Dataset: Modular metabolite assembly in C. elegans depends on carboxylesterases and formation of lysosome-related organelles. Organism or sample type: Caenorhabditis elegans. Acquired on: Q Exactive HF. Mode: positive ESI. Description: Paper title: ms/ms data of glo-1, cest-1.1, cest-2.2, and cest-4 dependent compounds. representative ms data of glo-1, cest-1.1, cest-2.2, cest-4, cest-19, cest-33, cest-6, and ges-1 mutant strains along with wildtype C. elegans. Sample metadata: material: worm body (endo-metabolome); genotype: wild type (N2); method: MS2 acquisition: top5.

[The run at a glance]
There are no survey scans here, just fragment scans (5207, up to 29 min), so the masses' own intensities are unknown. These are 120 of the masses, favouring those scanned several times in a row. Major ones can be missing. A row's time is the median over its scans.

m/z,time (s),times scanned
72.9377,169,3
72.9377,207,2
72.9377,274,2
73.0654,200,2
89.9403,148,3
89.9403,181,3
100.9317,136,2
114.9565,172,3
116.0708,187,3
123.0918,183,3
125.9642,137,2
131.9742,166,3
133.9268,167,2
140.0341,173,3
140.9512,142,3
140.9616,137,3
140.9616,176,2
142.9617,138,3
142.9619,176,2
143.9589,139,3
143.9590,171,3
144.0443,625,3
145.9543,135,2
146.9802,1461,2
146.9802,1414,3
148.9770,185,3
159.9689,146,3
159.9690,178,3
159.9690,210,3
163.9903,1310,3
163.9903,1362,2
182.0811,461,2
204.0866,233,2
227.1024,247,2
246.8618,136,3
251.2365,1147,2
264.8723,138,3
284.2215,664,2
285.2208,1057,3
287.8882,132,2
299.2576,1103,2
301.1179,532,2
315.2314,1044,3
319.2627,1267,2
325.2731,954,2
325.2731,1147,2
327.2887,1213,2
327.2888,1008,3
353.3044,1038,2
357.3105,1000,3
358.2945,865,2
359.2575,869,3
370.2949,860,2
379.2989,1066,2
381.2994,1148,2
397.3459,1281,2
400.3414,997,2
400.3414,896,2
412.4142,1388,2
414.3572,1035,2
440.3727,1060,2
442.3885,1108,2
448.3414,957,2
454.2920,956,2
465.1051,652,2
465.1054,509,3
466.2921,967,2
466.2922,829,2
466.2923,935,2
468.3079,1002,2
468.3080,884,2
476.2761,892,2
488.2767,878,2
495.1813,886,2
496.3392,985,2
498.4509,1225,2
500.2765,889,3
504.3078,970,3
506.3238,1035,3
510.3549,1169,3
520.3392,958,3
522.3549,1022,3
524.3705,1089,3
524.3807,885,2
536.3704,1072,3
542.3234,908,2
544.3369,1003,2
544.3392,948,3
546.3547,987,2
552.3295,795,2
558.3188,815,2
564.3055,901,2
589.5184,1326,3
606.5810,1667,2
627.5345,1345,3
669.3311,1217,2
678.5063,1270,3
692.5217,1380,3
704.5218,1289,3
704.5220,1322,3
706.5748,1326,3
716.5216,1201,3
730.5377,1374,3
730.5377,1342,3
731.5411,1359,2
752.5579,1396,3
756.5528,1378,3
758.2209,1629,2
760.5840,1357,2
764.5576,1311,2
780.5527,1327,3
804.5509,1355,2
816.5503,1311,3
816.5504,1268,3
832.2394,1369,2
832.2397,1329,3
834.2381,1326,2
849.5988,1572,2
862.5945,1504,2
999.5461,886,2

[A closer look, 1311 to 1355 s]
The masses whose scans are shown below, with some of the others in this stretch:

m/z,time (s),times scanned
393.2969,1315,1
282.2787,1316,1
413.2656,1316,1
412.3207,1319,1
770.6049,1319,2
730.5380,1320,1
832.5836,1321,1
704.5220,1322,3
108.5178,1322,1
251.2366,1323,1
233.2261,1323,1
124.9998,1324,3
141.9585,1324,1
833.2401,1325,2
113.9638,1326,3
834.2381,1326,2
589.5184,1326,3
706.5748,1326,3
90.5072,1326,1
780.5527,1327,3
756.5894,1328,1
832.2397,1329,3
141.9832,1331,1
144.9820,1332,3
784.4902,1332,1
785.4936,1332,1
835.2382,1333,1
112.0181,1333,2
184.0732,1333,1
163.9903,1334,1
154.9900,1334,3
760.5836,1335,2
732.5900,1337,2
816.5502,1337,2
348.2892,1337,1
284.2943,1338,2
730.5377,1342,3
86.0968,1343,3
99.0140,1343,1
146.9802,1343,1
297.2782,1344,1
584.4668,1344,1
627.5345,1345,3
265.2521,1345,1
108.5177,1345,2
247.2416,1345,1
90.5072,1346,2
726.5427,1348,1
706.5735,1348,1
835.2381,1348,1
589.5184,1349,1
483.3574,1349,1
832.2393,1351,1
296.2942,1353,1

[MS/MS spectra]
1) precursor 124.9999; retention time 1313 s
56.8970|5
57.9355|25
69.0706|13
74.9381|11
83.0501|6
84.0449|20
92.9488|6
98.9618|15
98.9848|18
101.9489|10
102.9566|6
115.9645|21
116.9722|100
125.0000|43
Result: Ion formula C2H6O4P+; adduct and structure open. Possibly formed in the source. Some main peaks are unassigned, so the spectrum may be mixed.

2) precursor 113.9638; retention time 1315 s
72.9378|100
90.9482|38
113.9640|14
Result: Likely iron adduct ion: FeC2H4NO+.

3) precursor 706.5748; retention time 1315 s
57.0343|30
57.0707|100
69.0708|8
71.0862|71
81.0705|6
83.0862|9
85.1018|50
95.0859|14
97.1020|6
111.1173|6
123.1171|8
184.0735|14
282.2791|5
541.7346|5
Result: Ion formula C39H81NO7P+; adduct and structure open. Class: Glycerophospholipids.
Assigned peaks:
  57.0343: C3H5O+
  57.0707: C4H9+
  69.0708: C5H9+
  71.0862: C5H11+
  81.0705: C6H9+
  83.0862: C6H11+
  85.1018: C6H13+
  95.0859: C7H11+
  97.1020: C7H13+
  111.1173: C8H15+
  123.1171: C9H15+
  184.0735: C5H15NO4P+

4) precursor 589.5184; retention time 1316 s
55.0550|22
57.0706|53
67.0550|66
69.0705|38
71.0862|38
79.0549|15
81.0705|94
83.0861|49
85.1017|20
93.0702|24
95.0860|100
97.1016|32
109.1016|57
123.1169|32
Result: Ion formula C38H69O4+; adduct and structure open. Class: Glycerolipids.
Assigned peaks:
  55.0550: C4H7+
  57.0706: C4H9+
  67.0550: C5H7+
  69.0705: C5H9+
  71.0862: C5H11+
  79.0549: C6H7+
  81.0705: C6H9+
  83.0861: C6H11+
  85.1017: C6H13+
  93.0702: C7H9+
  95.0860: C7H11+
  97.1016: C7H13+
  109.1016: C8H13+
  123.1169: C9H15+

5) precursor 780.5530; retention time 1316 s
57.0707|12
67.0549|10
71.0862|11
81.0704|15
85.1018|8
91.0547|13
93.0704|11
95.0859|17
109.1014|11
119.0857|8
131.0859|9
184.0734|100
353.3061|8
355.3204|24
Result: Level 3: PC 36:5 | C44H78NO8P | [M+H]+.
Assigned peaks:
  57.0707: C4H9+
  67.0549: C5H7+
  71.0862: C5H11+
  81.0704: C6H9+
  85.1018: C6H13+
  91.0547: C7H7+
  93.0704: C7H9+
  95.0859: C7H11+
  109.1014: C8H13+
  119.0857: C9H11+
  131.0859: C10H11+
  184.0734: C5H15NO4P+
  353.3061: C22H41O3+

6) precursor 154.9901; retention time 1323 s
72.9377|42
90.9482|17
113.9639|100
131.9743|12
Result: Likely inorganic or metal-containing ion.

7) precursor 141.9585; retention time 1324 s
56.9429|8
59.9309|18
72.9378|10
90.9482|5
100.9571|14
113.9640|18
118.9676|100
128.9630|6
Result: Likely inorganic or metal-containing ion.

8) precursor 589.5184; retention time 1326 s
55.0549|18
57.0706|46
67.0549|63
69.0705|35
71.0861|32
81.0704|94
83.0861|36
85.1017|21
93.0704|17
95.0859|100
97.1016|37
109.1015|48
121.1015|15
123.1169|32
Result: Ion formula C38H69O4+; adduct and structure open. Class: Glycerolipids.
Assigned peaks:
  55.0549: C4H7+
  57.0706: C4H9+
  67.0549: C5H7+
  69.0705: C5H9+
  71.0861: C5H11+
  81.0704: C6H9+
  83.0861: C6H11+
  85.1017: C6H13+
  93.0704: C7H9+
  95.0859: C7H11+
  97.1016: C7H13+
  109.1015: C8H13+
  121.1015: C9H13+
  123.1169: C9H15+

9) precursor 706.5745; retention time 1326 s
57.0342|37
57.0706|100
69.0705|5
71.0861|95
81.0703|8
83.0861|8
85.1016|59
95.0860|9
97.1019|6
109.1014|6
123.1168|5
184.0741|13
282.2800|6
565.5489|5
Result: Ion formula C39H81NO7P+; adduct and structure open. Class: Glycerophospholipids.
Assigned peaks:
  57.0342: C3H5O+
  57.0706: C4H9+
  69.0705: C5H9+
  71.0861: C5H11+
  81.0703: C6H9+
  83.0861: C6H11+
  85.1016: C6H13+
  95.0860: C7H11+
  97.1019: C7H13+
  109.1014: C8H13+
  123.1168: C9H15+
  184.0741: C5H15NO4P+
  282.2800: C18H36NO+

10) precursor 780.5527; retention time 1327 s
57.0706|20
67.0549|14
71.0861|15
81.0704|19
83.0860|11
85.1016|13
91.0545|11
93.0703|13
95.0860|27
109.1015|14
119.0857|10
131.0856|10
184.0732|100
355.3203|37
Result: Ion formula C44H79NO8P+; adduct and structure open. Class: Glycerophospholipids.
Assigned peaks:
  57.0706: C4H9+
  67.0549: C5H7+
  71.0861: C5H11+
  81.0704: C6H9+
  83.0860: C6H11+
  85.1016: C6H13+
  91.0545: C7H7+
  93.0703: C7H9+
  95.0860: C7H11+
  109.1015: C8H13+
  119.0857: C9H11+
  131.0856: C10H11+
  184.0732: C5H15NO4P+

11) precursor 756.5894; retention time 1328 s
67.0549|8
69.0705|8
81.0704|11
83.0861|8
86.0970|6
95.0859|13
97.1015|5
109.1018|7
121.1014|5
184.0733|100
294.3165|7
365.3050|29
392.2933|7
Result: Ion formula C43H83NO7P+; adduct and structure open. Class: Glycerophospholipids.
Assigned peaks:
  67.0549: C5H7+
  69.0705: C5H9+
  81.0704: C6H9+
  83.0861: C6H11+
  86.0970: C5H12N+
  95.0859: C7H11+
  97.1015: C7H13+
  109.1018: C8H13+
  121.1014: C9H13+
  184.0733: C5H15NO4P+
  294.3165: C20H40N+
  365.3050: C23H41O3+
  392.2933: C20H43NO4P+

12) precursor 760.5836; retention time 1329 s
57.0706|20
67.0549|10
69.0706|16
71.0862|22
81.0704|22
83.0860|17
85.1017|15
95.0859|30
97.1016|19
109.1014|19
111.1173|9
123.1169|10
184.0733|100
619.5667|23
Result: Precursor ion composition C42H83NO8P+; no structure assigned.
Assigned peaks:
  57.0706: C4H9+
  67.0549: C5H7+
  69.0706: C5H9+
  71.0862: C5H11+
  81.0704: C6H9+
  83.0860: C6H11+
  85.1017: C6H13+
  95.0859: C7H11+
  97.1016: C7H13+
  109.1014: C8H13+
  111.1173: C8H15+
  123.1169: C9H15+
  184.0733: C5H15NO4P+
  619.5667: C40H75O4+

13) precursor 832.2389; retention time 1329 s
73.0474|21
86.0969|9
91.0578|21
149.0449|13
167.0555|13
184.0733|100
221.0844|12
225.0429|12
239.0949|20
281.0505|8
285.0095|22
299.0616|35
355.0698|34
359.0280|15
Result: Likely siloxane background ion.

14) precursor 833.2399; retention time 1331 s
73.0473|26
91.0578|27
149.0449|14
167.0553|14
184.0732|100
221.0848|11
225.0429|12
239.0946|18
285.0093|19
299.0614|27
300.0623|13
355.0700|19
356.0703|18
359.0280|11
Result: Fragments with one fitting formula: 149.0449 C5H9O5+.

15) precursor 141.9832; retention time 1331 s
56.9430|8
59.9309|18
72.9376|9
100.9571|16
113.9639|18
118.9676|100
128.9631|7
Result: Likely inorganic or metal-containing ion.

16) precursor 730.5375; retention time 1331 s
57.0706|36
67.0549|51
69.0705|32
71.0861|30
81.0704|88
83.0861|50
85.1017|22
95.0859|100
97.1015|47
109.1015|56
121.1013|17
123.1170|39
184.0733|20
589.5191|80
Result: Ion formula C40H77NO8P+; adduct and structure open. Class: Glycerophospholipids.
Assigned peaks:
  57.0706: C4H9+
  67.0549: C5H7+
  69.0705: C5H9+
  71.0861: C5H11+
  81.0704: C6H9+
  83.0861: C6H11+
  85.1017: C6H13+
  95.0859: C7H11+
  97.1015: C7H13+
  109.1015: C8H13+
  121.1013: C9H13+
  123.1170: C9H15+
  184.0733: C5H15NO4P+
  589.5191: C38H69O4+

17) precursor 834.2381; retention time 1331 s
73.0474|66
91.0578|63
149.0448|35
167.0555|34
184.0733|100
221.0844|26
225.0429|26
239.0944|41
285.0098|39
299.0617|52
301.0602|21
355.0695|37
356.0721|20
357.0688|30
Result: Fragments with one fitting formula: 149.0448 C5H9O5+.

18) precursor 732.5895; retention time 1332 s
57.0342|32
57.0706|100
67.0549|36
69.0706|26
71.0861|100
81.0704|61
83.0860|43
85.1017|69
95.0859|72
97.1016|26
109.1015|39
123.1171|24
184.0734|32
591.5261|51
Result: Best ion formula, uncertain: C41H83NO7P+.
Assigned peaks:
  57.0342: C3H5O+
  57.0706: C4H9+
  67.0549: C5H7+
  69.0706: C5H9+
  71.0861: C5H11+
  81.0704: C6H9+
  83.0860: C6H11+
  85.1017: C6H13+
  95.0859: C7H11+
  97.1016: C7H13+
  109.1015: C8H13+
  123.1171: C9H15+
  184.0734: C5H15NO4P+
  591.5261: C37H69NO4+•

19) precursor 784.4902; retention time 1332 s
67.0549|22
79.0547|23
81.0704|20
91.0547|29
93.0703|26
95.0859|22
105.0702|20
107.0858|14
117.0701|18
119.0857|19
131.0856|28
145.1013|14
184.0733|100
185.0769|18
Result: Ion formula C45H71NO8P+; adduct and structure open. Class: Glycerophospholipids.
Assigned peaks:
  67.0549: C5H7+
  79.0547: C6H7+
  81.0704: C6H9+
  91.0547: C7H7+
  93.0703: C7H9+
  95.0859: C7H11+
  105.0702: C8H9+
  107.0858: C8H11+
  117.0701: C9H9+
  119.0857: C9H11+
  131.0856: C10H11+
  145.1013: C11H13+
  184.0733: C5H15NO4P+

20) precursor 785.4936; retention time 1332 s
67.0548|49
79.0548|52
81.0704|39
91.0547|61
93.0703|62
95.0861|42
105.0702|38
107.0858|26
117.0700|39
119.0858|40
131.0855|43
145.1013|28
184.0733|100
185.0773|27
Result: Probably PE 40:10, C45H70NO8P, as [M+H]+. What was isolated is the M+1 isotope of that ion.

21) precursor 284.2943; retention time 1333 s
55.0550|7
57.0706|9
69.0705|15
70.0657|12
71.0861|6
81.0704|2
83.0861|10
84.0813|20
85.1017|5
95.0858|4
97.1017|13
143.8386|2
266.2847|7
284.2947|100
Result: C18H38NO+; most likely C18H37NO as [M+H]+. No structure assigned.
Assigned peaks:
  55.0550: C4H7+
  57.0706: C4H9+
  69.0705: C5H9+
  70.0657: C4H8N+
  71.0861: C5H11+
  81.0704: C6H9+
  83.0861: C6H11+
  84.0813: C5H10N+
  85.1017: C6H13+
  95.0858: C7H11+
  97.1017: C7H13+
  266.2847: C18H36N+ loss of H2O
  284.2947: C18H38NO+ precursor
Chance of each structure for C18H37NO [M+H]+:
  0.18 N-octadecylidenehydroxylamine, CCCCCCCCCCCCCCCCCC=NO
  0.82 not listed

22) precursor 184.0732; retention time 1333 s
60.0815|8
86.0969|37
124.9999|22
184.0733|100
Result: Ion formula C5H15NO4P+; adduct and structure open. Possibly formed in the source.
Assigned peaks:
  60.0815: C3H10N+
  86.0969: C5H12N+ loss of H3PO4
  124.9999: C2H6O4P+ loss of C3H9N
  184.0733: C5H15NO4P+ precursor

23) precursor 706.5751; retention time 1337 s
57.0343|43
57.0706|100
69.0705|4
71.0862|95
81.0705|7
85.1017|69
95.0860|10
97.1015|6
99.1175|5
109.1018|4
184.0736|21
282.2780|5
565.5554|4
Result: Ion formula C39H81NO7P+; adduct and structure open. Class: Glycerophospholipids.
Assigned peaks:
  57.0343: C3H5O+
  57.0706: C4H9+
  69.0705: C5H9+
  71.0862: C5H11+
  81.0705: C6H9+
  85.1017: C6H13+
  95.0860: C7H11+
  97.1015: C7H13+
  99.1175: C7H15+
  109.1018: C8H13+
  184.0736: C5H15NO4P+
  565.5554: C37H73O3+

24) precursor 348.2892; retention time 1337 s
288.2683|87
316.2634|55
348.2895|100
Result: Ion formula C22H38NO2+; adduct and structure open.

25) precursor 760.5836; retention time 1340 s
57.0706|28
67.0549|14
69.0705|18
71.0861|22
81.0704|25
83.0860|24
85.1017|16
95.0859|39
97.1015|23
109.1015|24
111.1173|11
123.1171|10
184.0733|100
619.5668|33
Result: Level 4: C42H83NO8P+.
Assigned peaks:
  57.0706: C4H9+
  67.0549: C5H7+
  69.0705: C5H9+
  71.0861: C5H11+
  81.0704: C6H9+
  83.0860: C6H11+
  85.1017: C6H13+
  95.0859: C7H11+
  97.1015: C7H13+
  109.1015: C8H13+
  111.1173: C8H15+
  123.1171: C9H15+
  184.0733: C5H15NO4P+
  619.5668: C40H75O4+

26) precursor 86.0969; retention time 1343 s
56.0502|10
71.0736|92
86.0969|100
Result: Best ion formula, uncertain: C5H12N+.
Assigned peaks:
  56.0502: C3H6N+ loss of C2H6
  86.0969: C5H12N+ precursor
Chance of each structure:
  0.17 n,n,n-trimethylethenaminium, C=C[N+](C)(C)C as [M]+
  0.07 diethyl(methanidylidene)azanium, [CH-]=[N+](CC)CC as [M+H]+
  0.03 N-ethenyl-N-methylethanamine, C=CN(C)CC as [M+H]+
  0.73 not listed

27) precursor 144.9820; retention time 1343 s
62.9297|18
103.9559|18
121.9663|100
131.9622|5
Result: Likely inorganic or metal-containing ion.

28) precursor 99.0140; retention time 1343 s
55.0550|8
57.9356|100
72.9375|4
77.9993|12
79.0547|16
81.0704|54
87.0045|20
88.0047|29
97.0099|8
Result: Not annotated.

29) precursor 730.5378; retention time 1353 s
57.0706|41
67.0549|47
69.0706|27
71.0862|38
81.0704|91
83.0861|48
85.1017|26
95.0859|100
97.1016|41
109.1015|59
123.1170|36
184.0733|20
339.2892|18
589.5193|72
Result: Ion formula C40H77NO8P+; adduct and structure open. Class: Glycerophospholipids.
Assigned peaks:
  57.0706: C4H9+
  67.0549: C5H7+
  69.0706: C5H9+
  71.0862: C5H11+
  81.0704: C6H9+
  83.0861: C6H11+
  85.1017: C6H13+
  95.0859: C7H11+
  97.1016: C7H13+
  109.1015: C8H13+
  123.1170: C9H15+
  184.0733: C5H15NO4P+
  589.5193: C38H69O4+

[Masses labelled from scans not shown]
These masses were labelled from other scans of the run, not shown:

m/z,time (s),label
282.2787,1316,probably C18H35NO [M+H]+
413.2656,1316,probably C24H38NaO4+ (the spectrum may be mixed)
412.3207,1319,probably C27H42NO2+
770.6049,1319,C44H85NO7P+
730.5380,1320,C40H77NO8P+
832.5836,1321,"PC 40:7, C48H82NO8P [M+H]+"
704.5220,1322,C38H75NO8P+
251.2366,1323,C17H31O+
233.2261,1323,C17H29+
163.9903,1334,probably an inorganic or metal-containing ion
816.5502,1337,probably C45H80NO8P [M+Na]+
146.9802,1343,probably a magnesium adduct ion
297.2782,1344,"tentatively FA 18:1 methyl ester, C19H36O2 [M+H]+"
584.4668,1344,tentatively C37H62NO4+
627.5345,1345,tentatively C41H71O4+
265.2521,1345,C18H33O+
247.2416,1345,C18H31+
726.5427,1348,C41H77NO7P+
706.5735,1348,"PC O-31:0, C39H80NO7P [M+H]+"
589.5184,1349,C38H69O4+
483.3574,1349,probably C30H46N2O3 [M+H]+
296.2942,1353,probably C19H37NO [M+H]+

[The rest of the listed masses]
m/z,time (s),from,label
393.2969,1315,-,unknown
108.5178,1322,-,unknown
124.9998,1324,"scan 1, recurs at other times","probably C2H6O4P+ (the spectrum may be mixed) (perhaps background, or a peak's tail)"
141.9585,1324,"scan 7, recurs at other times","probably an inorganic or metal-containing ion (perhaps background, or a peak's tail)"
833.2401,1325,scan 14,unknown
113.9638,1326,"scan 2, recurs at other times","probably an iron adduct ion (perhaps background, or a peak's tail)"
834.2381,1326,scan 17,unknown
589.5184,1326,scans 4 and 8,C38H69O4+
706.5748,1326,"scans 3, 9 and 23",C39H81NO7P+
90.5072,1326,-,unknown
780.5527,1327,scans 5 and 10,"PC 36:5, C44H78NO8P [M+H]+"
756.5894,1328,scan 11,C43H83NO7P+
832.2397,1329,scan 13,probably a siloxane background ion
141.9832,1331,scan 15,probably an inorganic or metal-containing ion
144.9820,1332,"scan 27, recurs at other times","probably an inorganic or metal-containing ion (perhaps background, or a peak's tail)"
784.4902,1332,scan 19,C45H71NO8P+
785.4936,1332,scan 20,perhaps an isotope peak of C45H71NO8P+
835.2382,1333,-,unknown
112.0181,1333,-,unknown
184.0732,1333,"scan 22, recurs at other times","C5H15NO4P+ (perhaps background, or a peak's tail)"
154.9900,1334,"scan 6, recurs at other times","probably an inorganic or metal-containing ion (perhaps background, or a peak's tail)"
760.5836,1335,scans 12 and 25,C42H83NO8P+
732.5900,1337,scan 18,tentatively C41H83NO7P+
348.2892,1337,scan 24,probably C22H38NO2+
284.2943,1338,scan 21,probably C18H37NO [M+H]+
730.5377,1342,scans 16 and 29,C40H77NO8P+
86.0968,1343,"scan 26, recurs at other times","tentatively C5H12N+ (perhaps background, or a peak's tail)"
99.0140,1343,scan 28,unknown
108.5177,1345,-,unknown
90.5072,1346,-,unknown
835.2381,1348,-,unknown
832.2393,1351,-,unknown